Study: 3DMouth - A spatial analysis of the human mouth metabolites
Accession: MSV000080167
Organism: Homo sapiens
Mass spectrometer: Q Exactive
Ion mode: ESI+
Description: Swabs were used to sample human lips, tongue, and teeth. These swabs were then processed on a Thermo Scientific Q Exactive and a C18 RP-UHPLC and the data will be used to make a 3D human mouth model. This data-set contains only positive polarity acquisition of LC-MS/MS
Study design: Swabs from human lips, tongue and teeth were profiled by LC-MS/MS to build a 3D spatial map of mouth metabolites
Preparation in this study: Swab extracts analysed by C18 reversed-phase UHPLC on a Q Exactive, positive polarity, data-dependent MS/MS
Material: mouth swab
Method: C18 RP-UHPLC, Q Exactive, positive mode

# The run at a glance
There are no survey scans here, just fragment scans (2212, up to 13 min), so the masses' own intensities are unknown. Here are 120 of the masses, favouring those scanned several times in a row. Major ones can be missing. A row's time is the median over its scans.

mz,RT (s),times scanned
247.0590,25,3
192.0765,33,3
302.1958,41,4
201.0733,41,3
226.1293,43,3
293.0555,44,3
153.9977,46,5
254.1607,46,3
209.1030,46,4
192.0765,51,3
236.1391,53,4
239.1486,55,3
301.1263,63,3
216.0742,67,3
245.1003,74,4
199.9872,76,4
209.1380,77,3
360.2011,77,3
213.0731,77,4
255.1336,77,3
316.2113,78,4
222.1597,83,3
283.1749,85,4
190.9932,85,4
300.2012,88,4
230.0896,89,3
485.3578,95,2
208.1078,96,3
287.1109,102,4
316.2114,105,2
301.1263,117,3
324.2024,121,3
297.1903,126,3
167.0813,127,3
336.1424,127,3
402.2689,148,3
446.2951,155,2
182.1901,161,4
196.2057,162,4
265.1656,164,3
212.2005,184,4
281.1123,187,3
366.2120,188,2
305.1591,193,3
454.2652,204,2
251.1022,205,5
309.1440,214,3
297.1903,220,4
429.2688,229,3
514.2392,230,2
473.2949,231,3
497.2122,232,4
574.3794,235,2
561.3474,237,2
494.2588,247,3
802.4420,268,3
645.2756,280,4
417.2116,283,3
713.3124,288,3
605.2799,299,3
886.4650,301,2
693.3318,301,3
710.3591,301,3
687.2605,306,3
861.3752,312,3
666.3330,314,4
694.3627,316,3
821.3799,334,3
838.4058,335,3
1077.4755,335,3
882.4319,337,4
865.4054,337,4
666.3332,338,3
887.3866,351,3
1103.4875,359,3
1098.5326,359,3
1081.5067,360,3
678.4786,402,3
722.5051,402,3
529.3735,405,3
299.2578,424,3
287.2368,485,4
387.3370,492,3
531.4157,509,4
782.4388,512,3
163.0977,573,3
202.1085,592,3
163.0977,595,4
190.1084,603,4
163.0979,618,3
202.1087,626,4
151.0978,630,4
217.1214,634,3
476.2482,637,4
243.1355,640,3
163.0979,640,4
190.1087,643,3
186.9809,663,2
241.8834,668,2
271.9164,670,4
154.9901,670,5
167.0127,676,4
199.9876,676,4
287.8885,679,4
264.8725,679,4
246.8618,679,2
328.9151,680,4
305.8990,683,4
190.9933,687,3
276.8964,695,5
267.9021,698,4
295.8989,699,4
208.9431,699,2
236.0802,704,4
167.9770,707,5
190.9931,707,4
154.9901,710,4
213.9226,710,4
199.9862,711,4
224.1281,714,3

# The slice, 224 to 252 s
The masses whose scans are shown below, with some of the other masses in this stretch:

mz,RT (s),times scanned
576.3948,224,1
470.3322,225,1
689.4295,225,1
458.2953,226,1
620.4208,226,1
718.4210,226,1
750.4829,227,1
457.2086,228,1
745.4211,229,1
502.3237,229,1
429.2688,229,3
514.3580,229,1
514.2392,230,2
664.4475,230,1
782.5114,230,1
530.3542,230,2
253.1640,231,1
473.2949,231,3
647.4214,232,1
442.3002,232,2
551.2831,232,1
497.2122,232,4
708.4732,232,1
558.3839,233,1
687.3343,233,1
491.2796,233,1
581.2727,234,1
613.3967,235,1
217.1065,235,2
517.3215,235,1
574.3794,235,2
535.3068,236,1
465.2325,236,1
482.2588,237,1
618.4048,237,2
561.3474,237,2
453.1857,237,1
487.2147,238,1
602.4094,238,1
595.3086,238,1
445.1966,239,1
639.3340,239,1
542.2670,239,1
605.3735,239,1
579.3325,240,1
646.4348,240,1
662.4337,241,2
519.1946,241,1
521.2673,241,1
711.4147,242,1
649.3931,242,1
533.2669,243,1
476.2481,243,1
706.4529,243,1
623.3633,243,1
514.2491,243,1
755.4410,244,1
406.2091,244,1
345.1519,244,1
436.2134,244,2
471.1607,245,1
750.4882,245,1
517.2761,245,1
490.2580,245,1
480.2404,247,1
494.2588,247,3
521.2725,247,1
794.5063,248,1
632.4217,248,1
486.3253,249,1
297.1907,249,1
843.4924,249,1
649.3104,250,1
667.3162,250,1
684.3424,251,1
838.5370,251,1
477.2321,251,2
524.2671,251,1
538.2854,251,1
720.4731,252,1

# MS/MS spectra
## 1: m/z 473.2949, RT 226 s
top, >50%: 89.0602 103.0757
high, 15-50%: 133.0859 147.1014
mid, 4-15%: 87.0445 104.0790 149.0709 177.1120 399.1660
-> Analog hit: undecaethylene glycol | OCCOCCOCCOCCOCCOCCOCCOCCOCCOCCOCCO | [M+H]+ | delta -30.0106 | -CH2O. Formula C21H44O11, [M+H]+. Treat the relationship as a lead only.
Peak assignments:
87.0445 C4H7O2+
89.0602 C4H9O2+
103.0757 C5H11O2+
147.1014 C7H15O3+
177.1120 C8H17O4+

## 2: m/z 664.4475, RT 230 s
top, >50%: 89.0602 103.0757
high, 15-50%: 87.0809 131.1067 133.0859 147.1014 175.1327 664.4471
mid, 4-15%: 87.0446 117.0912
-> Likely formula C30H62O14 ([M+NH4]+, ion C30H66NO14+).
Peak assignments:
87.0446 C4H7O2+
87.0809 C5H11O+
89.0602 C4H9O2+
103.0757 C5H11O2+
117.0912 C6H13O2+
131.1067 C7H15O2+
147.1014 C7H15O3+
175.1327 C9H19O3+
664.4471 precursor

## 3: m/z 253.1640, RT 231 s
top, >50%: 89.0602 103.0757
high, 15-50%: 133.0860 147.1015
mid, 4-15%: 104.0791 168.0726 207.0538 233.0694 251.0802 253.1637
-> Likely formula C11H24O6 ([M+H]+, ion C11H25O6+). Class: Organooxygen compounds.
Candidates for C11H24O6 [M+H]+, with the chance of each:
2,5,8,11,14-Pentaoxahexadecan-16-ol, COCCOCCOCCOCCOCCO (0.14)
other (0.86)
Peak assignments:
89.0602 C4H9O2+
103.0757 C5H11O2+
147.1015 C7H15O3+
253.1637 precursor

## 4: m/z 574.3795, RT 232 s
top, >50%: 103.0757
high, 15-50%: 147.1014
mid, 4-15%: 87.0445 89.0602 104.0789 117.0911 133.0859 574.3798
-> [M+NH4]+ of C26H52O12; best candidate, uncertain: C=CCOCCOCCOCCOCCOCCOCCOCCOCCOCCOCCOCCOC.
Candidates for C26H52O12 [M+NH4]+, with the chance of each:
C=CCOCCOCCOCCOCCOCCOCCOCCOCCOCCOCCOCCOC (0.50)
COCCOCCOCCOCCOCCOCCOCCOCCOCCOCCOC1CCCCO1 (0.06)
COCCOCCOCCOCCOCCOCCOCCOCCOCCOCCC(=O)OC(C)(C)C (0.05)
other (0.39)
Peak assignments:
87.0445 C4H7O2+
89.0602 C4H9O2+
103.0757 C5H11O2+
117.0911 C6H13O2+
147.1014 C7H15O3+
574.3798 precursor

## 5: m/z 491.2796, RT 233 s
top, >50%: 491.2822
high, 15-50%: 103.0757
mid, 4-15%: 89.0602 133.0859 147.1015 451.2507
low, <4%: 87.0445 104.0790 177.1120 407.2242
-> Tentative composition C22H44NaO10+.
Peak assignments:
87.0445 C4H7O2+
89.0602 C4H9O2+
103.0757 C5H11O2+
147.1015 C7H15O3+
177.1120 C8H17O4+
407.2242 C17H36NaO9+
491.2822 precursor

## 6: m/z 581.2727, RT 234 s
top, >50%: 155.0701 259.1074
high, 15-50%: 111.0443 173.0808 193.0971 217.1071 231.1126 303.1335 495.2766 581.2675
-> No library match. No formula scored well. Neutral losses: C3H2O3 to 495.2766.

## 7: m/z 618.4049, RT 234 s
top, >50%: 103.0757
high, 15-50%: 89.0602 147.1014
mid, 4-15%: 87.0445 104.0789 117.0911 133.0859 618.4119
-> [M+NH4]+ of C28H56O13; best candidate, uncertain: C=CCOCCOCCOCCOCCOCCOCCOCCOCCOCCOCCOCCOCCOC. Class: Organooxygen compounds.
Candidates for C28H56O13 [M+NH4]+, with the chance of each:
C=CCOCCOCCOCCOCCOCCOCCOCCOCCOCCOCCOCCOCCOC (0.57)
COCCOCCOCCOCCOCCOCCOCCOCCOCCOCCOCCOC1CCCCO1 (0.05)
C=COCCCOCCOCCOCCOCCOCCOCCOCCOCCOCCOCCOCCOC (0.03)
other (0.35)
Peak assignments:
87.0445 C4H7O2+
89.0602 C4H9O2+
103.0757 C5H11O2+
117.0911 C6H13O2+
147.1014 C7H15O3+
618.4119 precursor

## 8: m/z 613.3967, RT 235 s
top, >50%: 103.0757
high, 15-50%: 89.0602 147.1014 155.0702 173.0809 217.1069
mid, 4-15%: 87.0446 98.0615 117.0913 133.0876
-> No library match. No formula scored well. Small ions: 98.0615 C5H8NO+, 89.0602 C4H9O2+, 87.0446 C4H7O2+. Often a marker: 89.0602 (polyethylene glycol unit); isomers are possible.

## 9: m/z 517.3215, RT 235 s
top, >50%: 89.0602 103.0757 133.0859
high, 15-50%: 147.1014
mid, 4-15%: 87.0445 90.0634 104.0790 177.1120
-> Likely formula C23H48O12 ([M+H]+, ion C23H49O12+). Class: Organooxygen compounds.
Peak assignments:
87.0445 C4H7O2+
89.0602 C4H9O2+
103.0757 C5H11O2+
147.1014 C7H15O3+
177.1120 C8H17O4+

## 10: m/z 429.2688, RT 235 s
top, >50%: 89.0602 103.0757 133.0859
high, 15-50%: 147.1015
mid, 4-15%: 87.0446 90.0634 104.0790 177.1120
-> Likely nonaethylene glycol monomethyl ether, COCCOCCOCCOCCOCCOCCOCCOCCOCCO (C19H40O10, [M+H]+). Class: Organooxygen compounds.
Candidates for C19H40O10 [M+H]+, with the chance of each:
nonaethylene glycol monomethyl ether, COCCOCCOCCOCCOCCOCCOCCOCCOCCO (0.76)
other (0.24)
Peak assignments:
87.0446 C4H7O2+
89.0602 C4H9O2+
103.0757 C5H11O2+
147.1015 C7H15O3+
177.1120 C8H17O4+

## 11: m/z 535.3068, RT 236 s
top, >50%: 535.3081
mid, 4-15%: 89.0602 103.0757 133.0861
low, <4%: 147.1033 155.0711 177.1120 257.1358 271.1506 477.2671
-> Tentative composition C24H48NaO11+.
Peak assignments:
89.0602 C4H9O2+
103.0757 C5H11O2+
147.1033 C7H15O3+
177.1120 C8H17O4+
257.1358 C11H22NaO5+
535.3081 precursor

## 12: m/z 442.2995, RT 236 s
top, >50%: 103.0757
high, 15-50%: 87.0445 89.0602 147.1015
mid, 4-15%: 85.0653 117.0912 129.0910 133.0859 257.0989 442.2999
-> Likely formula C20H40O9 ([M+NH4]+, ion C20H44NO9+).
Candidates for C20H40O9 [M+NH4]+, with the chance of each:
C=CCOCCOCCOCCOCCOCCOCCOCCOCCOC (0.45)
other (0.55)
Peak assignments:
85.0653 C5H9O+
87.0445 C4H7O2+
89.0602 C4H9O2+
103.0757 C5H11O2+
117.0912 C6H13O2+
129.0910 C7H13O2+
147.1015 C7H15O3+
442.2999 precursor

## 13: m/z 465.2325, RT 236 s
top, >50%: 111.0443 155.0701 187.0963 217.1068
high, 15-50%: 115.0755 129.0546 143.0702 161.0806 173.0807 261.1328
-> Likely formula C21H36O11 ([M+H]+, ion C21H37O11+). Class: Carboxylic acids and derivatives.
Peak assignments:
111.0443 C6H7O2+
115.0755 C6H11O2+
129.0546 C6H9O3+
143.0702 C7H11O3+
161.0806 C7H13O4+
173.0807 C8H13O4+
187.0963 C9H15O4+
217.1068 C10H17O5+
261.1328 C12H21O6+

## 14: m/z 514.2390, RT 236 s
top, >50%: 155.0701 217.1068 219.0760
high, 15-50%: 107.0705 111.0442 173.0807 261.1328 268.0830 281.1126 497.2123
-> Tentative composition C23H36N3O10+.
Peak assignments:
107.0705 C4H11O3+
111.0442 C6H7O2+
173.0807 C8H13O4+
217.1068 C10H17O5+
219.0760 C11H11N2O3+
261.1328 C12H21O6+
268.0830 C12H14NO6+
281.1126 C13H17N2O5+
497.2123 C23H33N2O10+

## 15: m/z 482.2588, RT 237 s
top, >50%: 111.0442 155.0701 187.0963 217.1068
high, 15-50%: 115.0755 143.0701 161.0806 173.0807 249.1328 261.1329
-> Comes out with scan 13, and the two masses fit one molecule, C21H36O11, as [M+H]+ there and [M+NH4]+ here. That would make the ion C21H40NO11+.
Peak assignments:
111.0442 C6H7O2+
115.0755 C6H11O2+
143.0701 C7H11O3+
161.0806 C7H13O4+
173.0807 C8H13O4+
187.0963 C9H15O4+
217.1068 C10H17O5+
249.1328 C11H21O6+
261.1329 C12H21O6+

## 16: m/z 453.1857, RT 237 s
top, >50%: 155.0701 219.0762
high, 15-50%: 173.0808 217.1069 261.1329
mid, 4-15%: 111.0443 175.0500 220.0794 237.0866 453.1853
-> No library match. Ranked ion formulas (unconfirmed): C25H29N2O4S+ 0.29.

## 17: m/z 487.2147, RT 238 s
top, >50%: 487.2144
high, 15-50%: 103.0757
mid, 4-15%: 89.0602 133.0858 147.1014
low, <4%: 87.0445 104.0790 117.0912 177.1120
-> Comes out with scan 13, and together they fit one molecule, C21H36O11, as [M+H]+ there and [M+Na]+ here. The ion is then C21H36NaO11+.
Peak assignments:
87.0445 C4H7O2+
89.0602 C4H9O2+
103.0757 C5H11O2+
117.0912 C6H13O2+
147.1014 C7H15O3+
177.1120 C8H17O4+
487.2144 precursor

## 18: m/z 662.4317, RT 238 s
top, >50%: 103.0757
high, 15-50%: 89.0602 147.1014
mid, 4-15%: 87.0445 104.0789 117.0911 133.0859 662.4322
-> Likely formula C30H60O14 ([M+NH4]+, ion C30H64NO14+). Class: Organooxygen compounds.
Peak assignments:
87.0445 C4H7O2+
89.0602 C4H9O2+
103.0757 C5H11O2+
117.0911 C6H13O2+
147.1014 C7H15O3+
662.4322 precursor

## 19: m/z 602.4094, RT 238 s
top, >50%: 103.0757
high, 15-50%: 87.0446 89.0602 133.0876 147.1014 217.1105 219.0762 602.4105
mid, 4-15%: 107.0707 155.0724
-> Tentative composition C28H60NO12+.
Peak assignments:
87.0446 C4H7O2+
89.0602 C4H9O2+
103.0757 C5H11O2+
107.0707 C4H11O3+
147.1014 C7H15O3+
602.4105 precursor

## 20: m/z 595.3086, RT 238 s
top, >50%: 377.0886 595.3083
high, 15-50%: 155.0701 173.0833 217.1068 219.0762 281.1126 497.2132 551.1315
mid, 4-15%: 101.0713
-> Comes out with scan 4, and together they fit one molecule, C26H52O12, as [M+NH4]+ there and [M+K]+ here. The ion is then C26H52KO12+.

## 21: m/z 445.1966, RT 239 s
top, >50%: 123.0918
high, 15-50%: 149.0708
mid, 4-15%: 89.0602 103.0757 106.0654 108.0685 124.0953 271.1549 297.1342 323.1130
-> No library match. Ranked ion formulas (unconfirmed): C23H29N2O7+ 0.13. Small ions: 106.0654 C7H8N+, 89.0602 C4H9O2+.

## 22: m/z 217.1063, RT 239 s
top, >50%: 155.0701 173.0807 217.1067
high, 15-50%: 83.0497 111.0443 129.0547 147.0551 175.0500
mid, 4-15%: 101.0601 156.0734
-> The ion is C10H17O5+. Possibly formed in the source.
Peak assignments:
83.0497 C5H7O+
101.0601 C5H9O2+
111.0443 C6H7O2+
129.0547 C6H9O3+
173.0807 C8H13O4+
217.1067 precursor

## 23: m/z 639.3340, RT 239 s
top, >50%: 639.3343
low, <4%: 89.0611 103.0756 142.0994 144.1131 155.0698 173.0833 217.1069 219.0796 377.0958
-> Comes out with scan 7, and the two masses fit one molecule, C28H56O13, as [M+NH4]+ there and [M+K]+ here. That would make the ion C28H56KO13+.
Peak assignments:
89.0611 C4H9O2+
103.0756 C5H11O2+
217.1069 C10H17O5+
639.3343 precursor

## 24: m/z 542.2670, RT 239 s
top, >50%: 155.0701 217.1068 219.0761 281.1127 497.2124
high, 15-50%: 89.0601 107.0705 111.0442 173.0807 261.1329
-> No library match. No formula scored well. Neutral losses: C2H7N to 497.2124. Small ions: 107.0705 C4H11O3+, 89.0601 C4H9O2+. Often a marker: 89.0601 (polyethylene glycol unit); isomers are possible.

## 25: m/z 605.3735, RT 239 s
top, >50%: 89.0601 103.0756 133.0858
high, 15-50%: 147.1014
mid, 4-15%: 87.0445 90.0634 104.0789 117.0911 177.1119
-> The ion is C27H57O14+. Class: Organooxygen compounds.
Peak assignments:
87.0445 C4H7O2+
89.0601 C4H9O2+
103.0756 C5H11O2+
117.0911 C6H13O2+
147.1014 C7H15O3+
177.1119 C8H17O4+

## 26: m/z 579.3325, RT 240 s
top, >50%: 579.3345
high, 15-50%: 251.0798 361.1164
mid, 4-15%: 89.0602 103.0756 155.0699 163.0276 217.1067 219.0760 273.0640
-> Comes out with scan 4, and the two masses fit one molecule, C26H52O12, as [M+NH4]+ there and [M+Na]+ here. The ion is then C26H52NaO12+.

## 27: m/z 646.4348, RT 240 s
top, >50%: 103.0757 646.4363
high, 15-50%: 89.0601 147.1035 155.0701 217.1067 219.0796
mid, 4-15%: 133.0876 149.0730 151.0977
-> Likely formula C30H60O13 ([M+NH4]+, ion C30H64NO13+).
Peak assignments:
89.0601 C4H9O2+
103.0757 C5H11O2+
147.1035 C7H15O3+
151.0977 C6H15O4+
217.1067 C10H17O5+
219.0796 C16H11O+
646.4363 precursor

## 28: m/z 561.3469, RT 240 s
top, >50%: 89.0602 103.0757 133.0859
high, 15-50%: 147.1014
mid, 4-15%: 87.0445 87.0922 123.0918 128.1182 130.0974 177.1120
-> Tentative composition C25H53O13+.
Peak assignments:
87.0445 C4H7O2+
89.0602 C4H9O2+
103.0757 C5H11O2+
147.1014 C7H15O3+
177.1120 C8H17O4+

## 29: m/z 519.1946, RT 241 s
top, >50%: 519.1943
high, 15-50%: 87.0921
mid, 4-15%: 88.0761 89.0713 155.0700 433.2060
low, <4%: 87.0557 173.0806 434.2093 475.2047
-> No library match. No formula scored well. Neutral losses: CO2 to 475.2047. Small ions: 89.0713 C3H9N2O+, 88.0761 C4H10NO+, 87.0921 C4H11N2+, 87.0557 C3H7N2O+.

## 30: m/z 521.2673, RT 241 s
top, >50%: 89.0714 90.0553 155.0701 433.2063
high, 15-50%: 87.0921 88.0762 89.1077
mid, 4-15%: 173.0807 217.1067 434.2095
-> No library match. Ranked ion formulas (unconfirmed): C27H41N2O6S+ 0.09. Small ions: 90.0553 C3H8NO2+, 89.1077 C4H13N2+, 89.0714 C3H9N2O+, 88.0762 C4H10NO+, 87.0921 C4H11N2+.

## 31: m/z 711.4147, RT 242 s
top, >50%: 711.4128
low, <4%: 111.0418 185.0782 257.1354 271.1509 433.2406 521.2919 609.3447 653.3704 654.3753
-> Tentative composition C32H64NaO15+.
Candidates for C32H64O15 [M+Na]+, with the chance of each:
C=CCOCCOCCOCCOCCOCCOCCOCCOCCOCCOCCOCCOCCOCCOCCOC (0.23)
other (0.77)
Peak assignments:
111.0418 C4H8NaO2+
185.0782 C7H14NaO4+
433.2406 C19H38NaO9+
521.2919 C23H46NaO11+
711.4128 precursor

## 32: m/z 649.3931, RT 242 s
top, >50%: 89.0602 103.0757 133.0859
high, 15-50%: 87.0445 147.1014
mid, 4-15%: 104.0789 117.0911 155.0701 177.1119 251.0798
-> [M+H]+ of C29H60O15; best candidate, uncertain: COCCOCCOCCOCCOCCOCCOCCOCCOCCOCCOCCOCCOCCOCCO.
Candidates for C29H60O15 [M+H]+, with the chance of each:
COCCOCCOCCOCCOCCOCCOCCOCCOCCOCCOCCOCCOCCOCCO (0.56)
other (0.44)
Peak assignments:
87.0445 C4H7O2+
89.0602 C4H9O2+
103.0757 C5H11O2+
117.0911 C6H13O2+
147.1014 C7H15O3+
177.1119 C8H17O4+

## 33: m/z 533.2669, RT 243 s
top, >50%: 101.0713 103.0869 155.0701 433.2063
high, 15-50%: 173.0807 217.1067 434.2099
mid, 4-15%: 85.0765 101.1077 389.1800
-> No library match. Ranked ion formulas (unconfirmed): C28H41N2O6S+ 0.09. Small ions: 103.0869 C4H11N2O+, 101.1077 C5H13N2+, 101.0713 C4H9N2O+, 85.0765 C4H9N2+.

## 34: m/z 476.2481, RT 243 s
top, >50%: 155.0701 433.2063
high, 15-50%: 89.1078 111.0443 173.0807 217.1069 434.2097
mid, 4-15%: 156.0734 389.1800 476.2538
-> Tentative composition C22H38NO10+. Another ion of the same compound would help confirm this.
Peak assignments:
111.0443 C6H7O2+
173.0807 C8H13O4+
217.1069 C10H17O5+
389.1800 C18H29O9+
433.2063 C20H33O10+
476.2538 precursor

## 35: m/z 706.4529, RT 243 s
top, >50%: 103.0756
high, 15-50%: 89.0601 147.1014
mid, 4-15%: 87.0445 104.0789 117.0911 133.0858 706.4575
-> Tentative composition C32H68NO15+.
Peak assignments:
87.0445 C4H7O2+
89.0601 C4H9O2+
103.0756 C5H11O2+
117.0911 C6H13O2+
147.1014 C7H15O3+
706.4575 precursor

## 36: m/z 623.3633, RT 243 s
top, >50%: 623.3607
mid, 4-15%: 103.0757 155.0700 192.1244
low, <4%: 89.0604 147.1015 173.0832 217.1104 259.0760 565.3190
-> Tentative composition C28H56NaO13+. A better scan would help confirm this.
Candidates for C28H56O13 [M+Na]+, with the chance of each:
C=CCOCCOCCOCCOCCOCCOCCOCCOCCOCCOCCOCCOCCOC (0.13)
other (0.87)
Peak assignments:
89.0604 C4H9O2+
103.0757 C5H11O2+
147.1015 C7H15O3+
623.3607 precursor

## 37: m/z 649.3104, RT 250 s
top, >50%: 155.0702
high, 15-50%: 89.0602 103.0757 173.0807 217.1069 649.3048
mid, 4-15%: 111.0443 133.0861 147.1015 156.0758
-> Tentative composition C30H49O15+.
Candidates for C30H48O15 [M+H]+, with the chance of each:
O=C1CCCCC(=O)OCCOCCOC(=O)CCCCC(=O)OCCOCCOC(=O)CCCCC(=O)OCCOCCO1 (in silico) (0.22)
other (0.78)
Peak assignments:
89.0602 C4H9O2+
103.0757 C5H11O2+
111.0443 C6H7O2+
147.1015 C7H15O3+
173.0807 C8H13O4+
217.1069 C10H17O5+
649.3048 precursor

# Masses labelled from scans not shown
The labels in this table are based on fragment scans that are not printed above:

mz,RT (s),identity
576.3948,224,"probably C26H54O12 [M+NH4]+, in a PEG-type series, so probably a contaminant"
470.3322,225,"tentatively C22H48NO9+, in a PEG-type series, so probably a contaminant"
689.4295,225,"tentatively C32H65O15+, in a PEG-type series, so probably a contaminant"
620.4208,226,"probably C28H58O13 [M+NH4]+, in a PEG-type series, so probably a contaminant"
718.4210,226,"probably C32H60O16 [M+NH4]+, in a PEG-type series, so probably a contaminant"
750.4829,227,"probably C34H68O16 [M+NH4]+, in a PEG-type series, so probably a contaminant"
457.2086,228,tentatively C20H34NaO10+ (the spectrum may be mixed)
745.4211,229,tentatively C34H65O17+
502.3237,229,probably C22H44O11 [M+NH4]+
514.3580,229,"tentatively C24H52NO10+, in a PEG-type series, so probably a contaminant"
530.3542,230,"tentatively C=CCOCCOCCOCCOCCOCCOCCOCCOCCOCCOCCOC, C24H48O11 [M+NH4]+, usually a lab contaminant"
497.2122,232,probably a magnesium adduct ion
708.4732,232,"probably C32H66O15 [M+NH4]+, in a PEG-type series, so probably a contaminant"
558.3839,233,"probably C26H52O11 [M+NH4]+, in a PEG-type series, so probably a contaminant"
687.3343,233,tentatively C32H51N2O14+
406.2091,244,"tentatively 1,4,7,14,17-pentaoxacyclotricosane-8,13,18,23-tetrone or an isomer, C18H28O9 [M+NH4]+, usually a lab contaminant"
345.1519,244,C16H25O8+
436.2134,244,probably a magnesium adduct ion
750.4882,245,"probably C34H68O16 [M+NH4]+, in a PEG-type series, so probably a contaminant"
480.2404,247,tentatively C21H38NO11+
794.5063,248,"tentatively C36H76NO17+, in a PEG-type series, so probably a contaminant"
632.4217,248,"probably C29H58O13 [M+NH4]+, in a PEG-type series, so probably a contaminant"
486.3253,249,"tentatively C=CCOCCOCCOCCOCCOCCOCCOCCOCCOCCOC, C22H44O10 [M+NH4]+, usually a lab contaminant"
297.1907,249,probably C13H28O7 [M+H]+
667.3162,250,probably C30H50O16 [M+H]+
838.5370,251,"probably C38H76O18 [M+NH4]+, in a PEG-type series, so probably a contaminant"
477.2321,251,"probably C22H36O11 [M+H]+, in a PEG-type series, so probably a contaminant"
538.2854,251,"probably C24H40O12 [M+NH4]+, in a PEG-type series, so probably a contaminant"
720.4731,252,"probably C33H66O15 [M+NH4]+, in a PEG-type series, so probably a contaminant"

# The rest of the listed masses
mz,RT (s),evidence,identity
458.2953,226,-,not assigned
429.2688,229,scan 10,"likely nonaethylene glycol monomethyl ether, C19H40O10 [M+H]+, usually a lab contaminant"
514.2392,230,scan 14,tentatively C23H36N3O10+
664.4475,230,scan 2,"probably C30H62O14 [M+NH4]+, in a PEG-type series, so probably a contaminant"
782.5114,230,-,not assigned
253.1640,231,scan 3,probably C11H24O6 [M+H]+
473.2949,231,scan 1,"probably C21H44O11 [M+H]+, in a PEG-type series, so probably a contaminant"
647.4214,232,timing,"probably [M+H]+ of the molecule that gives 664.4475 (C30H62O14), in a PEG-type series, so probably a contaminant"
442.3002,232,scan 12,"probably C20H40O9 [M+NH4]+, in a PEG-type series, so probably a contaminant"
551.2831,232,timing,"probably [M+K]+ of the molecule that gives 530.3542 (tentatively C=CCOCCOCCOCCOCCOCCOCCOCCOCCOCCOCCOC), usually a lab contaminant"
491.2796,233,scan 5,tentatively C22H44NaO10+
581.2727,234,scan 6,not assigned
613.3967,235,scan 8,not assigned
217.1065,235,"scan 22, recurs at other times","C10H17O5+ (perhaps background, or a peak's tail)"
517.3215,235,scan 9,"probably C23H48O12 [M+H]+, in a PEG-type series, so probably a contaminant"
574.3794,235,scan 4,"tentatively C=CCOCCOCCOCCOCCOCCOCCOCCOCCOCCOCCOCCOC, C26H52O12 [M+NH4]+, usually a lab contaminant"
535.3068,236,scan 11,tentatively C24H48NaO11+
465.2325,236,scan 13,probably C21H36O11 [M+H]+
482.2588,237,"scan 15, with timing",probably [M+NH4]+ of the molecule that gives 465.2325 (C21H36O11)
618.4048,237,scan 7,"tentatively C=CCOCCOCCOCCOCCOCCOCCOCCOCCOCCOCCOCCOCCOC, C28H56O13 [M+NH4]+, usually a lab contaminant"
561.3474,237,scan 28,"tentatively C25H53O13+, in a PEG-type series, so probably a contaminant"
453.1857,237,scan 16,not assigned
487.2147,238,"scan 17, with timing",probably [M+Na]+ of the molecule that gives 465.2325 (C21H36O11)
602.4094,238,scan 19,"tentatively C28H60NO12+, in a PEG-type series, so probably a contaminant"
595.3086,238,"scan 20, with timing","probably [M+K]+ of the molecule that gives 574.3794 (tentatively C=CCOCCOCCOCCOCCOCCOCCOCCOCCOCCOCCOCCOC), usually a lab contaminant"
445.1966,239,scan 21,not assigned
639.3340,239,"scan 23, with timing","probably [M+K]+ of the molecule that gives 618.4048 (tentatively C=CCOCCOCCOCCOCCOCCOCCOCCOCCOCCOCCOCCOCCOC), usually a lab contaminant"
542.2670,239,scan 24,not assigned
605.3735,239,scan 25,"C27H57O14+, in a PEG-type series, so probably a contaminant"
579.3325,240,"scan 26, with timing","probably [M+Na]+ of the molecule that gives 574.3794 (tentatively C=CCOCCOCCOCCOCCOCCOCCOCCOCCOCCOCCOCCOC), usually a lab contaminant"
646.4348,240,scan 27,"probably C30H60O13 [M+NH4]+, in a PEG-type series, so probably a contaminant"
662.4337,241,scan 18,"probably C30H60O14 [M+NH4]+, in a PEG-type series, so probably a contaminant"
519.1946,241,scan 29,not assigned
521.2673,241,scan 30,not assigned
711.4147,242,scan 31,tentatively C32H64NaO15+
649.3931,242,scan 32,"tentatively COCCOCCOCCOCCOCCOCCOCCOCCOCCOCCOCCOCCOCCOCCO, C29H60O15 [M+H]+, usually a lab contaminant"
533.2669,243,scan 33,not assigned
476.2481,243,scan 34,tentatively C22H38NO10+
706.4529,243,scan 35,"tentatively C32H68NO15+, in a PEG-type series, so probably a contaminant"
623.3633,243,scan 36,tentatively C28H56NaO13+
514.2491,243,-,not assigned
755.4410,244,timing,"probably [M+Na]+ of the molecule that gives 750.4882 (C34H68O16), in a PEG-type series, so probably a contaminant"
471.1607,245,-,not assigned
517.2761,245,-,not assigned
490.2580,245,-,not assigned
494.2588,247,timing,"probably [M+NH4]+ of the molecule that gives 477.2321 (C22H36O11), in a PEG-type series, so probably a contaminant"
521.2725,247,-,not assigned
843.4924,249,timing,"probably [M+Na]+ of the molecule that gives 838.5370 (C38H76O18), in a PEG-type series, so probably a contaminant"
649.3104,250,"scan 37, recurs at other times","tentatively C30H49O15+ (perhaps background, or a peak's tail)"
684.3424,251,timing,probably [M+NH4]+ of the molecule that gives 667.3162 (C30H50O16)
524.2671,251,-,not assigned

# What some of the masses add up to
- At 230 s, 2 masses probably come from one molecule, C30H62O14, in a PEG-type series, so probably a contaminant: 664.4475 [M+NH4]+ and 647.4214 [M+H]+.
- At 230 s, 2 masses probably come from one molecule, tentatively C=CCOCCOCCOCCOCCOCCOCCOCCOCCOCCOCCOC (C24H48O11), usually a lab contaminant: 530.3542 [M+NH4]+ and 551.2831 [M+K]+.
- At 235 s, 3 masses probably come from one molecule, tentatively C=CCOCCOCCOCCOCCOCCOCCOCCOCCOCCOCCOCCOC (C26H52O12), usually a lab contaminant: 574.3794 [M+NH4]+, 579.3325 [M+Na]+ and 595.3086 [M+K]+.
- At 236 s, 3 masses probably come from one molecule, C21H36O11: 465.2325 [M+H]+, 487.2147 [M+Na]+ and 482.2588 [M+NH4]+.
- At 237 s, 2 masses probably come from one molecule, tentatively C=CCOCCOCCOCCOCCOCCOCCOCCOCCOCCOCCOCCOCCOC (C28H56O13), usually a lab contaminant: 618.4048 [M+NH4]+ and 639.3340 [M+K]+.
- At 245 s, 2 masses probably come from one molecule, C34H68O16, in a PEG-type series, so probably a contaminant: 750.4882 [M+NH4]+ and 755.4410 [M+Na]+.
- At 250 s, 2 masses probably come from one molecule, C30H50O16: 667.3162 [M+H]+ and 684.3424 [M+NH4]+.
- At 251 s, 2 masses probably come from one molecule, C38H76O18, in a PEG-type series, so probably a contaminant: 838.5370 [M+NH4]+ and 843.4924 [M+Na]+.
- At 251 s, 2 masses probably come from one molecule, C22H36O11, in a PEG-type series, so probably a contaminant: 477.2321 [M+H]+ and 494.2588 [M+NH4]+.